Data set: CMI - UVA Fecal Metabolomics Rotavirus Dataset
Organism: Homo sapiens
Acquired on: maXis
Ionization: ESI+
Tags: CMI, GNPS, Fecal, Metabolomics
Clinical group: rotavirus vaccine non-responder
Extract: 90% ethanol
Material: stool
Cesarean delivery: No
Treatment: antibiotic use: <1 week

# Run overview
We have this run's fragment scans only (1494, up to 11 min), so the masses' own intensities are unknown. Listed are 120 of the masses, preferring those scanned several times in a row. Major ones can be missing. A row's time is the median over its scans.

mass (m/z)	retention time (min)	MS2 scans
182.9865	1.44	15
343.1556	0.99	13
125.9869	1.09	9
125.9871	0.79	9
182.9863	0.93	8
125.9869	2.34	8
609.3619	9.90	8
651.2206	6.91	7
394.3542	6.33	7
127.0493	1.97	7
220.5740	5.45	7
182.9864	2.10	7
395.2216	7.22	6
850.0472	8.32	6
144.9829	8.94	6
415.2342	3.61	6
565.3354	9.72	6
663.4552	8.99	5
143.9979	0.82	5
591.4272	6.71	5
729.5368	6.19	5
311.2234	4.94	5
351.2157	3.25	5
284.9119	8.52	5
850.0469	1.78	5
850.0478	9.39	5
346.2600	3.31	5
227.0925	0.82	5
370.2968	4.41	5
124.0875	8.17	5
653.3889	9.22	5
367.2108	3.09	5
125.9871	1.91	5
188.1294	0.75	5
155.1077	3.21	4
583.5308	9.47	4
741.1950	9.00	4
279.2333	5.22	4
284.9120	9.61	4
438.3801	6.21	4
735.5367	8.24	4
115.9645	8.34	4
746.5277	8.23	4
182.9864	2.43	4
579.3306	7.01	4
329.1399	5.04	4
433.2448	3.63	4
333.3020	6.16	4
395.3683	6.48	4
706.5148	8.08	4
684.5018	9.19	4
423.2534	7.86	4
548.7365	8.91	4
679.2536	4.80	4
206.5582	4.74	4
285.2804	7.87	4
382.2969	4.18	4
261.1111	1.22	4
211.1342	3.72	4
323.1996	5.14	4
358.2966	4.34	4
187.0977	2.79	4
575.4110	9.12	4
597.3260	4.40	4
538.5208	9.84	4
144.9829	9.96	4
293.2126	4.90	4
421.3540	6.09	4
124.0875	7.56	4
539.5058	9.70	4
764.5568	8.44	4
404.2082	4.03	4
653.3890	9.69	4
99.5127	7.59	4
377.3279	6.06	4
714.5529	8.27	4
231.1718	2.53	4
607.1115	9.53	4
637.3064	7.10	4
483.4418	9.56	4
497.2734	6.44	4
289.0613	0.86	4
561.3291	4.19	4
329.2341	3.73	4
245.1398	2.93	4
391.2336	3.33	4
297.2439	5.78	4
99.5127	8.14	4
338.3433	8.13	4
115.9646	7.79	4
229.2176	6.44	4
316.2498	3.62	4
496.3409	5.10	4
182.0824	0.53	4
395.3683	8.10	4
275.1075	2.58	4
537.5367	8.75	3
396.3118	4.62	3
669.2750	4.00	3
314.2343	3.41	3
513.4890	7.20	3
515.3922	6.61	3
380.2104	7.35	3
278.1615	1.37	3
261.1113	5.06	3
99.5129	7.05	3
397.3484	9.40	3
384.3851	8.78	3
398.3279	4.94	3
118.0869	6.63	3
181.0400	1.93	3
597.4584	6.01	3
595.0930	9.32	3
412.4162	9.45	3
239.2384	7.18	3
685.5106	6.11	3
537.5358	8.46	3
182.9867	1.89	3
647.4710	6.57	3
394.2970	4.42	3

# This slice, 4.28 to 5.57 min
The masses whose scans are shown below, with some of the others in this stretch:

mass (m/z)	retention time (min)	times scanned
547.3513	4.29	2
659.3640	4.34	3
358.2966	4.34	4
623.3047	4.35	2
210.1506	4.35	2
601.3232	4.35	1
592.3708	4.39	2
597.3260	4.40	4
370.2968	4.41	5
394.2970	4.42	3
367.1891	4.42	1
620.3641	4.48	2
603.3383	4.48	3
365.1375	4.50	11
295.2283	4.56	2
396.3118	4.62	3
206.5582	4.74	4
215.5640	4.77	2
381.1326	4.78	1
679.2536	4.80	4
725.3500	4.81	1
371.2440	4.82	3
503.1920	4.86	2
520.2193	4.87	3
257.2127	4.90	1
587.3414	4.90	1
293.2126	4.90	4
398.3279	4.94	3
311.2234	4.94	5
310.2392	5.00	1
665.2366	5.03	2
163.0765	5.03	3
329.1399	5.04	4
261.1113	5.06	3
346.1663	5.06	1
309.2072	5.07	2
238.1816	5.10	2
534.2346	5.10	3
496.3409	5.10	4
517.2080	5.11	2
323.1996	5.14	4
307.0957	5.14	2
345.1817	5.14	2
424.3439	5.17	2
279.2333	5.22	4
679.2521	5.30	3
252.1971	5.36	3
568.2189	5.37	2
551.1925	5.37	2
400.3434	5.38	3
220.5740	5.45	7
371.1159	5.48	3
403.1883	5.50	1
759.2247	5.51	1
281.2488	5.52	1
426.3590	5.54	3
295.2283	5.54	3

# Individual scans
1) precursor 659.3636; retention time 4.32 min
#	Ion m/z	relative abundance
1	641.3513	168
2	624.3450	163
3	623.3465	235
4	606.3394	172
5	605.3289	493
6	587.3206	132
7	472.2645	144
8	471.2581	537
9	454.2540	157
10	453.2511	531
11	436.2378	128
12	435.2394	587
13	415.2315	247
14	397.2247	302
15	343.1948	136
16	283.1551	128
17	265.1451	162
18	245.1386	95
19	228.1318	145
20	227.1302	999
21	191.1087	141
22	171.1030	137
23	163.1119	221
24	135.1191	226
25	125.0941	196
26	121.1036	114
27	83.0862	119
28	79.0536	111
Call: Ion formula probably C33H55O13+. This scan alone may not settle the call. (p = 0.67).
Fragment ions: 79.0536 C6H7+ | 83.0862 C6H11+ | 163.1119 C11H15O+ | 171.1030 C9H15O3+ | 191.1087 C12H15O2+ | 227.1302 C12H19O4+ | 245.1386 C12H21O5+ | 265.1451 C15H21O4+ | 283.1551 C15H23O5+ | 397.2247 C21H33O7+ | 435.2394 C24H35O7+ | 453.2511 C24H37O8+ | 471.2581 C24H39O9+ | 587.3206 C33H47O9+ | 606.3394 C33H50O10+• | 623.3465 C33H51O11+ loss of 2 H2O

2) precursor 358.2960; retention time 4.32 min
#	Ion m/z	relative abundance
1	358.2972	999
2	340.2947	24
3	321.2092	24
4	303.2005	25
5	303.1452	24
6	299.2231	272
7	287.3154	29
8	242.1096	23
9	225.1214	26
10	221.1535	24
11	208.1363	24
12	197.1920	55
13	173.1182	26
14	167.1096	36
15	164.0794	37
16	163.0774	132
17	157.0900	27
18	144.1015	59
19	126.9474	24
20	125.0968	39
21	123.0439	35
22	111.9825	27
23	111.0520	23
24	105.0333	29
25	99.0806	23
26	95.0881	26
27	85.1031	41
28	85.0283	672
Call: [M+H]+ of CAR 13:0, C20H39NO4 (rule-based lipid annotation). Branching and the place of the chain on the backbone are not determined.
Fragment ions: 85.0283 C4H5O2+ | 105.0333 C7H5O+ | 123.0439 C7H7O2+ | 125.0968 C8H13O+ | 197.1920 C13H25O+ | 299.2231 C17H31O4+ loss of C3H9N | 358.2972 C20H40NO4+ (precursor)

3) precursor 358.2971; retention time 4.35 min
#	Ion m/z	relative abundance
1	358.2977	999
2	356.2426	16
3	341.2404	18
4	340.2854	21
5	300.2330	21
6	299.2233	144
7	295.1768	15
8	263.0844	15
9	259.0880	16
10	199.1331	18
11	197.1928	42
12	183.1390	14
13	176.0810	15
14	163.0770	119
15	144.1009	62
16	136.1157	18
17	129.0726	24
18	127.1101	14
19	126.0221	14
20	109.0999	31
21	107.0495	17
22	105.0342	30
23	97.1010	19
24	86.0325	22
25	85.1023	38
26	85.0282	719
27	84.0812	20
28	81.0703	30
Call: Ion formula C20H40NO4+; adduct and structure open. (p = 0.99). Likely class: Fatty Acyls.
Fragment ions: 81.0703 C6H9+ | 85.0282 C4H5O2+ | 85.1023 C6H13+ | 105.0342 C7H5O+ | 163.0770 C10H11O2+ | 299.2233 C17H31O4+ loss of C3H9N | 358.2977 C20H40NO4+ (precursor)

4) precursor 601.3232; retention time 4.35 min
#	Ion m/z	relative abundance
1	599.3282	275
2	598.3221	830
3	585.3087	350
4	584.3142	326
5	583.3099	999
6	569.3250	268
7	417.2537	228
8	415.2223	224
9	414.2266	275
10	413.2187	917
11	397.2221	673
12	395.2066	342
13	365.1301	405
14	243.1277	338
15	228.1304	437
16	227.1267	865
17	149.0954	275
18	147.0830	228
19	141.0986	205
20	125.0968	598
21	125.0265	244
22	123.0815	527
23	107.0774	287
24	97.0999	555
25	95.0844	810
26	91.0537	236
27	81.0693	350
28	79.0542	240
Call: Ion formula C30H49O12+; adduct and structure open. This scan alone may not settle the call.

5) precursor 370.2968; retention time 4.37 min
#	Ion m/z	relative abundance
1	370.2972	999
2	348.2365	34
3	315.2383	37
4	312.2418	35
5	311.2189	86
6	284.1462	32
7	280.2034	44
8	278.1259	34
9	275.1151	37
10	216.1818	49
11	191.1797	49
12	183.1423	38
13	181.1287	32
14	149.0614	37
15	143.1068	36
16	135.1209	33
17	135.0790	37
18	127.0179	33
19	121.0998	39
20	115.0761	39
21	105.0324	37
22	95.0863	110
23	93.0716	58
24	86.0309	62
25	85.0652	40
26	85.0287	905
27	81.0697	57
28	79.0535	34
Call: Ion formula C21H40NO4+; adduct and structure open. (p = 0.99).
Fragment ions: 81.0697 C6H9+ | 85.0287 C4H5O2+ | 85.0652 C5H9O+ | 95.0863 C7H11+ | 115.0761 C6H11O2+ | 191.1797 C14H23+ | 370.2972 C21H40NO4+ (precursor)

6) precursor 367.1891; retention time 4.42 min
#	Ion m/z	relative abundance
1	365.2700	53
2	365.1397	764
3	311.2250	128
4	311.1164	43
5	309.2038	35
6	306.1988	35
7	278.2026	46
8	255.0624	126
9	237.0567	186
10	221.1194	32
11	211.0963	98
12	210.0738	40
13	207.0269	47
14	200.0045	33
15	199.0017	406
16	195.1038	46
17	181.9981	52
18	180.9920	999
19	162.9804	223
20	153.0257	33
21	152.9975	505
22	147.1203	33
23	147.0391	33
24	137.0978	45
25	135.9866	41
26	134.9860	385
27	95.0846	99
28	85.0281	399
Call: Ion formula probably C16H32O7P+. This scan alone may not settle the call. Some main peaks are unassigned, so the spectrum may be mixed.

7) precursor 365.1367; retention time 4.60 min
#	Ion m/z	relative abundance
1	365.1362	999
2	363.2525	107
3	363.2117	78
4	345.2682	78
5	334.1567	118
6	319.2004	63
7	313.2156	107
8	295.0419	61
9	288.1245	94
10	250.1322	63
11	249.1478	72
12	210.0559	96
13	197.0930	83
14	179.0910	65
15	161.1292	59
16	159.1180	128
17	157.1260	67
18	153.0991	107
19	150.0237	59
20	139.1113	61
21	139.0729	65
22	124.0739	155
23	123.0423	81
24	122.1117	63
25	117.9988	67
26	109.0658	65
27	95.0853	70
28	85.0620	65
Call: Ion formula probably C20H22NaO5+. This scan alone may not settle the call.

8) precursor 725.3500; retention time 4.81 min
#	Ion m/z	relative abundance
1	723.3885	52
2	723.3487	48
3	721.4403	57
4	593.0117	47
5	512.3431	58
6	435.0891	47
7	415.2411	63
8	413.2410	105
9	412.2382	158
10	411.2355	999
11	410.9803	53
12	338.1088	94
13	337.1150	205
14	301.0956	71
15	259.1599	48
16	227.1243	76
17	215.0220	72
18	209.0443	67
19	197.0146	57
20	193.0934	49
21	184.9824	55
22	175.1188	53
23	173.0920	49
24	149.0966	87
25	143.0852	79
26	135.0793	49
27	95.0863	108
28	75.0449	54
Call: Small ions: 95.0863 C7H11+, 75.0449 C3H7O2+. Formula: undetermined. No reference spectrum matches.

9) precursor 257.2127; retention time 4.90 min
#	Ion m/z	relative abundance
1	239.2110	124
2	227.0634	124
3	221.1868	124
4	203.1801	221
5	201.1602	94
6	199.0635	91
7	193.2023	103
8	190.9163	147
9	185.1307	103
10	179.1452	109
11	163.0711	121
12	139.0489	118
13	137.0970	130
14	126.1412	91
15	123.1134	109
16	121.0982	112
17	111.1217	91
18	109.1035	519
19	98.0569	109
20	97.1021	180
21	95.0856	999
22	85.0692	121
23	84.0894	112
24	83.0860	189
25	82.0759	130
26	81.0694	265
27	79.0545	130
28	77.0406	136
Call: Ion formula C15H29O3+; adduct and structure open. Some main peaks are unassigned, so the spectrum may be mixed.

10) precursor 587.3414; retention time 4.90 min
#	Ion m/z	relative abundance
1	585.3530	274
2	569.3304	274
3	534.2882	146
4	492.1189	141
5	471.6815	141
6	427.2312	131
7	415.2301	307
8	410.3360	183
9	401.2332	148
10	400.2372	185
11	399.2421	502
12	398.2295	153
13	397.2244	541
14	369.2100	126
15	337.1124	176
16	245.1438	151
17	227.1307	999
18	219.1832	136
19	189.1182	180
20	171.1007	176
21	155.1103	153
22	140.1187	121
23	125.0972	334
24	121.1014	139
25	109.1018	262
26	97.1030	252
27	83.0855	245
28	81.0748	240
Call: Ion formula probably C30H51O11+. This scan alone may not settle the call. Some main peaks are unassigned, so the spectrum may be mixed.

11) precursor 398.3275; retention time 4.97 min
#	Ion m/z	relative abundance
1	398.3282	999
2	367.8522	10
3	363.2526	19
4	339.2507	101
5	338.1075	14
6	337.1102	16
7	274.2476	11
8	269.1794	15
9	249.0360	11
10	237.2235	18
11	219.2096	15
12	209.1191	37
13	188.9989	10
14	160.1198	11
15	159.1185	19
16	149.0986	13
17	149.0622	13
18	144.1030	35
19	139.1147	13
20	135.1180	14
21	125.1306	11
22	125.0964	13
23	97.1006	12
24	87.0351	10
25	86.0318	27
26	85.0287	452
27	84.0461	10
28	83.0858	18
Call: Ion formula C23H44NO4+; adduct and structure open. (p = 1.00). Likely class: Fatty Acyls.
Fragment ions: 83.0858 C6H11+ | 85.0287 C4H5O2+ | 144.1030 C7H14NO2+ | 159.1185 C12H15+ | 209.1191 C12H17O3+ | 398.3282 C23H44NO4+ (precursor)

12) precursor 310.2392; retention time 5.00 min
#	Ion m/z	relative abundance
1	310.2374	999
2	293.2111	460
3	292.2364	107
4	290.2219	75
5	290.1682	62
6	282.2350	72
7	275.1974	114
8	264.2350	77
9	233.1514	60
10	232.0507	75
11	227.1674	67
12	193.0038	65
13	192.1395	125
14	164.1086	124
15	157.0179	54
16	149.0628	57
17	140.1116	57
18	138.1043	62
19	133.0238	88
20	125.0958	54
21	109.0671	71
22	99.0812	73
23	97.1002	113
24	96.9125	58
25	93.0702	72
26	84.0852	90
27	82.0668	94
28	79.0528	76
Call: Ion formula C18H32NO3+; adduct and structure open.

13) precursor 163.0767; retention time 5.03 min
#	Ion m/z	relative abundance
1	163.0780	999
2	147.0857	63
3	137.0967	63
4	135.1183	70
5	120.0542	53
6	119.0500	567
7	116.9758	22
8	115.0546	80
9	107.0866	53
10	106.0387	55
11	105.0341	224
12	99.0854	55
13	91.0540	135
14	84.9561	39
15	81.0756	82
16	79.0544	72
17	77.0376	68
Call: Formula candidates: C10H11O2+, score 0.76. If C10H11O2+: fragments: 119.0500 C8H7O+, 115.0546 C9H7+, 107.0866 C8H11+, 105.0341 C7H5O+, 91.0540 C7H7+, 79.0544 C6H7+. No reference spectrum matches.

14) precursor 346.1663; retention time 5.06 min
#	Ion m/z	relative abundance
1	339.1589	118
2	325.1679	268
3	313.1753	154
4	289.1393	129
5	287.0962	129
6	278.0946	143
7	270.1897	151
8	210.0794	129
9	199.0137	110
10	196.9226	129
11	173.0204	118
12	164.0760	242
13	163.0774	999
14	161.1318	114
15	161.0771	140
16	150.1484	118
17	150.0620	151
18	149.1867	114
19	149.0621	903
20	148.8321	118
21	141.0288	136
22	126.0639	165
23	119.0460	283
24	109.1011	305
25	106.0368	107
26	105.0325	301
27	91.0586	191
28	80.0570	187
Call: Ion formula C19H24NO5+; adduct and structure open. Some main peaks are unassigned, so the spectrum may be mixed.

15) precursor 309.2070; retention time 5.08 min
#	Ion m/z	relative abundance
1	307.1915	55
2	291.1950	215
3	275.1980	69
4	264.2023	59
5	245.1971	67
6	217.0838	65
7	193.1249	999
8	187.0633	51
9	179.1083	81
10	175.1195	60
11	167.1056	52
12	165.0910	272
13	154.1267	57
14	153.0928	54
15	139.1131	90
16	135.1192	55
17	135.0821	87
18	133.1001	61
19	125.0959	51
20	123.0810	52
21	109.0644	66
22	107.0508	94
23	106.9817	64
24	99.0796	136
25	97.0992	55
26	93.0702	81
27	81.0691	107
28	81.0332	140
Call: Ion formula probably C18H29O4+. Some main peaks are unassigned, so the spectrum may be mixed.

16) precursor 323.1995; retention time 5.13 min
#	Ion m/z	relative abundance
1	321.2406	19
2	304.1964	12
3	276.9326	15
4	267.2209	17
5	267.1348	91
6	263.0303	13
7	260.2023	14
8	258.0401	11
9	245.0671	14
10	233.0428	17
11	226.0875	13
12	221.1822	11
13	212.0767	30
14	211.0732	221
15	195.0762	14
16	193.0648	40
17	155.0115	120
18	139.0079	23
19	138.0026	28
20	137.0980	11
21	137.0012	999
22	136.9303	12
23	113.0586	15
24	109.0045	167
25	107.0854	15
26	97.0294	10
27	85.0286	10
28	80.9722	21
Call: Likely butyl 3-dibutoxyphosphorylpropanoate, CCCCOC(=O)CCP(=O)(OCCCC)OCCCC (C15H31O5P, [M+H]+). (p = 0.72). Likely class: Organic phosphonic acids and derivatives.
Ranked candidates for C15H31O5P [M+H]+: butyl 3-dibutoxyphosphorylpropanoate, CCCCOC(=O)CCP(=O)(OCCCC)OCCCC: 0.72 | other: 0.28
Fragment ions: 109.0045 C2H6O3P+ | 137.0012 C3H6O4P+ | 155.0115 C3H8O5P+ | 211.0732 C7H16O5P+

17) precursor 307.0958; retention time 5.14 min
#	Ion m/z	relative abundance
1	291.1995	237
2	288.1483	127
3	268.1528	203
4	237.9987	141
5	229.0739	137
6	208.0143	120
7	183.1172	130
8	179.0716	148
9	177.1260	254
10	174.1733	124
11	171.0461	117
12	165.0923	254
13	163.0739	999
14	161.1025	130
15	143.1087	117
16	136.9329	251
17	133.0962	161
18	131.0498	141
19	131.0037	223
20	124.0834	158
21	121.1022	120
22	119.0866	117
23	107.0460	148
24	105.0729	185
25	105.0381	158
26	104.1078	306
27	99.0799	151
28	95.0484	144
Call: Ion formula probably C17H16NaO4+. Some main peaks are unassigned, so the spectrum may be mixed.

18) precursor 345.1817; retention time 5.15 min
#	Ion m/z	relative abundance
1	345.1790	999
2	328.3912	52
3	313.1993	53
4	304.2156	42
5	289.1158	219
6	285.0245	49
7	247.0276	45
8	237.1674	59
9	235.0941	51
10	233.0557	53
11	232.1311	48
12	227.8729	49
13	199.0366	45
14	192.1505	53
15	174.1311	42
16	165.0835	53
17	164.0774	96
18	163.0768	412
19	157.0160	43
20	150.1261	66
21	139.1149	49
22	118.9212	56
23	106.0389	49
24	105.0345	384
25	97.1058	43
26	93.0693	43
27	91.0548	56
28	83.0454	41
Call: Elutes with scan 16, and together they fit one molecule, C15H31O5P, as [M+H]+ there and [M+Na]+ here. Going by this scan only: Small ions: 91.0548 C7H7+. Formula: undetermined. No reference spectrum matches.

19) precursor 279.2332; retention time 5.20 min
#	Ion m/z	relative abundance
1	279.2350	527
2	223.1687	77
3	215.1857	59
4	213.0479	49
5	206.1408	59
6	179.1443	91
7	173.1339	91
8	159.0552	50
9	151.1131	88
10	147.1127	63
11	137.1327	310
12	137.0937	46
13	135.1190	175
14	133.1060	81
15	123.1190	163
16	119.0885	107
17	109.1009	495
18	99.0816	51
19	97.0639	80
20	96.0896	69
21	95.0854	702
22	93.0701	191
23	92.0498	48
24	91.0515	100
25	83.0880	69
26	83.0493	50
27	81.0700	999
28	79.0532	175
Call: Probably FA 18:3, C18H30O2, as [M+H]+. (p = 0.79).
Fragment ions: 81.0700 C6H9+ | 83.0493 C5H7O+ | 93.0701 C7H9+ | 95.0854 C7H11+ | 99.0816 C6H11O+ | 109.1009 C8H13+ | 137.1327 C10H17+ | 151.1131 C10H15O+ | 179.1443 C12H19O+ | 279.2350 C18H31O2+ (precursor)

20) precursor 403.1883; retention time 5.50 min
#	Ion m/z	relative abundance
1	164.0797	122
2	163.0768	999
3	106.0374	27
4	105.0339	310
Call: Ion formula probably C21H27N2O6+. (p = 0.73).
Fragment ions: 105.0339 C7H5O+ | 163.0768 C10H11O2+

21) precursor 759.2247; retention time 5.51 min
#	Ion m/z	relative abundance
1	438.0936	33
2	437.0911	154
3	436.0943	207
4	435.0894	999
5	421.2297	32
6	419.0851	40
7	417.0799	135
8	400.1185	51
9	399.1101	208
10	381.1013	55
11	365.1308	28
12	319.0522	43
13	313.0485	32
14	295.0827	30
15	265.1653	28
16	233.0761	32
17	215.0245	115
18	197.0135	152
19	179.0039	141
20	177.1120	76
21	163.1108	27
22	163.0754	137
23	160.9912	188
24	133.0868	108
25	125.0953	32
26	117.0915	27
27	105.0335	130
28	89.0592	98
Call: Small ions: 133.0868 C6H13O3+, 89.0592 C4H9O2+. Formula: undetermined. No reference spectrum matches.

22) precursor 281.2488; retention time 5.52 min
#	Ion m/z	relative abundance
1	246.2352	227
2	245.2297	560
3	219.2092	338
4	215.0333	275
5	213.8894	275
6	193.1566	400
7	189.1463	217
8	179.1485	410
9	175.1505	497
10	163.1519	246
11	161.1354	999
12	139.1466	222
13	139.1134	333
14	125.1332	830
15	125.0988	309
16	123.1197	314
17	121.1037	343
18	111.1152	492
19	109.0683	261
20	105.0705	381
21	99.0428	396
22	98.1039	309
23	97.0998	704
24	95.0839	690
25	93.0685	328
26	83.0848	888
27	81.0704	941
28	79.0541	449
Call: Small ions: 125.1332 C9H17+, 81.0704 C6H9+, 79.0541 C6H7+. Formula: undetermined. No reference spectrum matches.

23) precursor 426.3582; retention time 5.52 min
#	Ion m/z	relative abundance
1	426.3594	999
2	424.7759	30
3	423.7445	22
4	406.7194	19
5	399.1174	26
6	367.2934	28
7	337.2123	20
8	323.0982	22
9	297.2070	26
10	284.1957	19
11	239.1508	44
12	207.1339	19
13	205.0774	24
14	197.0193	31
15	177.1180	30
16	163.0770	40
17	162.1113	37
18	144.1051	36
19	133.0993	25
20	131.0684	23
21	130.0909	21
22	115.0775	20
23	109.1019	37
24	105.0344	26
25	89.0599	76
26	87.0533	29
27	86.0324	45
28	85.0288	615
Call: Ion formula probably C25H48NO4+. (p = 0.88). Likely class: Fatty Acyls.
Fragment ions: 85.0288 C4H5O2+ | 105.0344 C7H5O+ | 109.1019 C8H13+ | 163.0770 C10H11O2+ | 297.2070 C17H29O4+ | 426.3594 C25H48NO4+ (precursor)

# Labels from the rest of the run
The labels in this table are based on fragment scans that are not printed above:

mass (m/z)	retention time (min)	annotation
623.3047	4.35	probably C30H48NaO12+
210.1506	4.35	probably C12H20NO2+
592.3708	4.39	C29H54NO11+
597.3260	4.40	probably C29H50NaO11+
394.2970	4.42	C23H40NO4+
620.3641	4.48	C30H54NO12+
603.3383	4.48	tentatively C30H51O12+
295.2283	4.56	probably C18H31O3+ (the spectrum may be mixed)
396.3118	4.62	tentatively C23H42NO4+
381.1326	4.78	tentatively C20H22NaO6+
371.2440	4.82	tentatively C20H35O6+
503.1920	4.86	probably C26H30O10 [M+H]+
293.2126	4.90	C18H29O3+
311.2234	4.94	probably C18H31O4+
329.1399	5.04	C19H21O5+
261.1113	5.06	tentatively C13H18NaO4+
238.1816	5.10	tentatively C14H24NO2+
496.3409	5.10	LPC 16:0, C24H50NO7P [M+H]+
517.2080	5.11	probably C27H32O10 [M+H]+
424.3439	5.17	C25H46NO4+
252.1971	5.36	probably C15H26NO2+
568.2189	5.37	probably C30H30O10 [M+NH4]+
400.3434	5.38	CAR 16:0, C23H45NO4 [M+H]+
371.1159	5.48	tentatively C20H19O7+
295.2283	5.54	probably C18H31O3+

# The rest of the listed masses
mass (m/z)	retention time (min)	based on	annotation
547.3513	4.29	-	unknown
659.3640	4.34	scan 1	tentatively C33H55O13+
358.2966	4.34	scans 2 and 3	CAR 13:0, C20H39NO4 [M+H]+
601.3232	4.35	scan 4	probably C30H49O12+
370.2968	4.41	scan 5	C21H40NO4+
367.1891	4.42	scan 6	tentatively C16H32O7P+ (the spectrum may be mixed)
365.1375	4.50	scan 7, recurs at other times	tentatively C20H22NaO5+ (perhaps background, or a peak's tail)
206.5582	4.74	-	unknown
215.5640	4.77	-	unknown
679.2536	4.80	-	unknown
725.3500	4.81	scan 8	unknown
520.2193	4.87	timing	probably [M+NH4]+ of the molecule that gives 503.1920 (C26H30O10)
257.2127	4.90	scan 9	probably C15H29O3+ (the spectrum may be mixed)
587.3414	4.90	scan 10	tentatively C30H51O11+ (the spectrum may be mixed)
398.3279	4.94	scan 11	C23H44NO4+
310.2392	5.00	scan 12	probably C18H32NO3+
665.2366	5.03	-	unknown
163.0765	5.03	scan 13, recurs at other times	unknown (perhaps background, or a peak's tail)
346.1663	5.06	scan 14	probably C19H24NO5+ (the spectrum may be mixed)
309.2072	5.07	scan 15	tentatively C18H29O4+ (the spectrum may be mixed)
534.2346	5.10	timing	probably [M+NH4]+ of the molecule that gives 517.2080 (C27H32O10)
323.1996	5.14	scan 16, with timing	likely butyl 3-dibutoxyphosphorylpropanoate, C15H31O5P [M+H]+, usually a lab contaminant, though it may just be [M+2Na-H]+ of the molecule that gives 279.2333 (likely FA 18:3)
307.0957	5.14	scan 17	tentatively C17H16NaO4+ (the spectrum may be mixed)
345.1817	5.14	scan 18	unknown
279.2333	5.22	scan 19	likely FA 18:3, C18H30O2 [M+H]+
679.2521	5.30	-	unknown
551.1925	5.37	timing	probably [M+H]+ of the molecule that gives 568.2189 (C30H30O10)
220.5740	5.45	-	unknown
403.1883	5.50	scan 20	tentatively C21H27N2O6+
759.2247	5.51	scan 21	unknown
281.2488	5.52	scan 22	unknown
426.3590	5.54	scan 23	tentatively C25H48NO4+

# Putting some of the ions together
- At 4.86 min, 2 masses probably come from one molecule, C26H30O10: 503.1920 [M+H]+ and 520.2193 [M+NH4]+.
- At 5.11 min, 2 masses probably come from one molecule, C27H32O10: 517.2080 [M+H]+ and 534.2346 [M+NH4]+.
- At 5.37 min, 2 masses probably come from one molecule, C30H30O10: 568.2189 [M+NH4]+ and 551.1925 [M+H]+.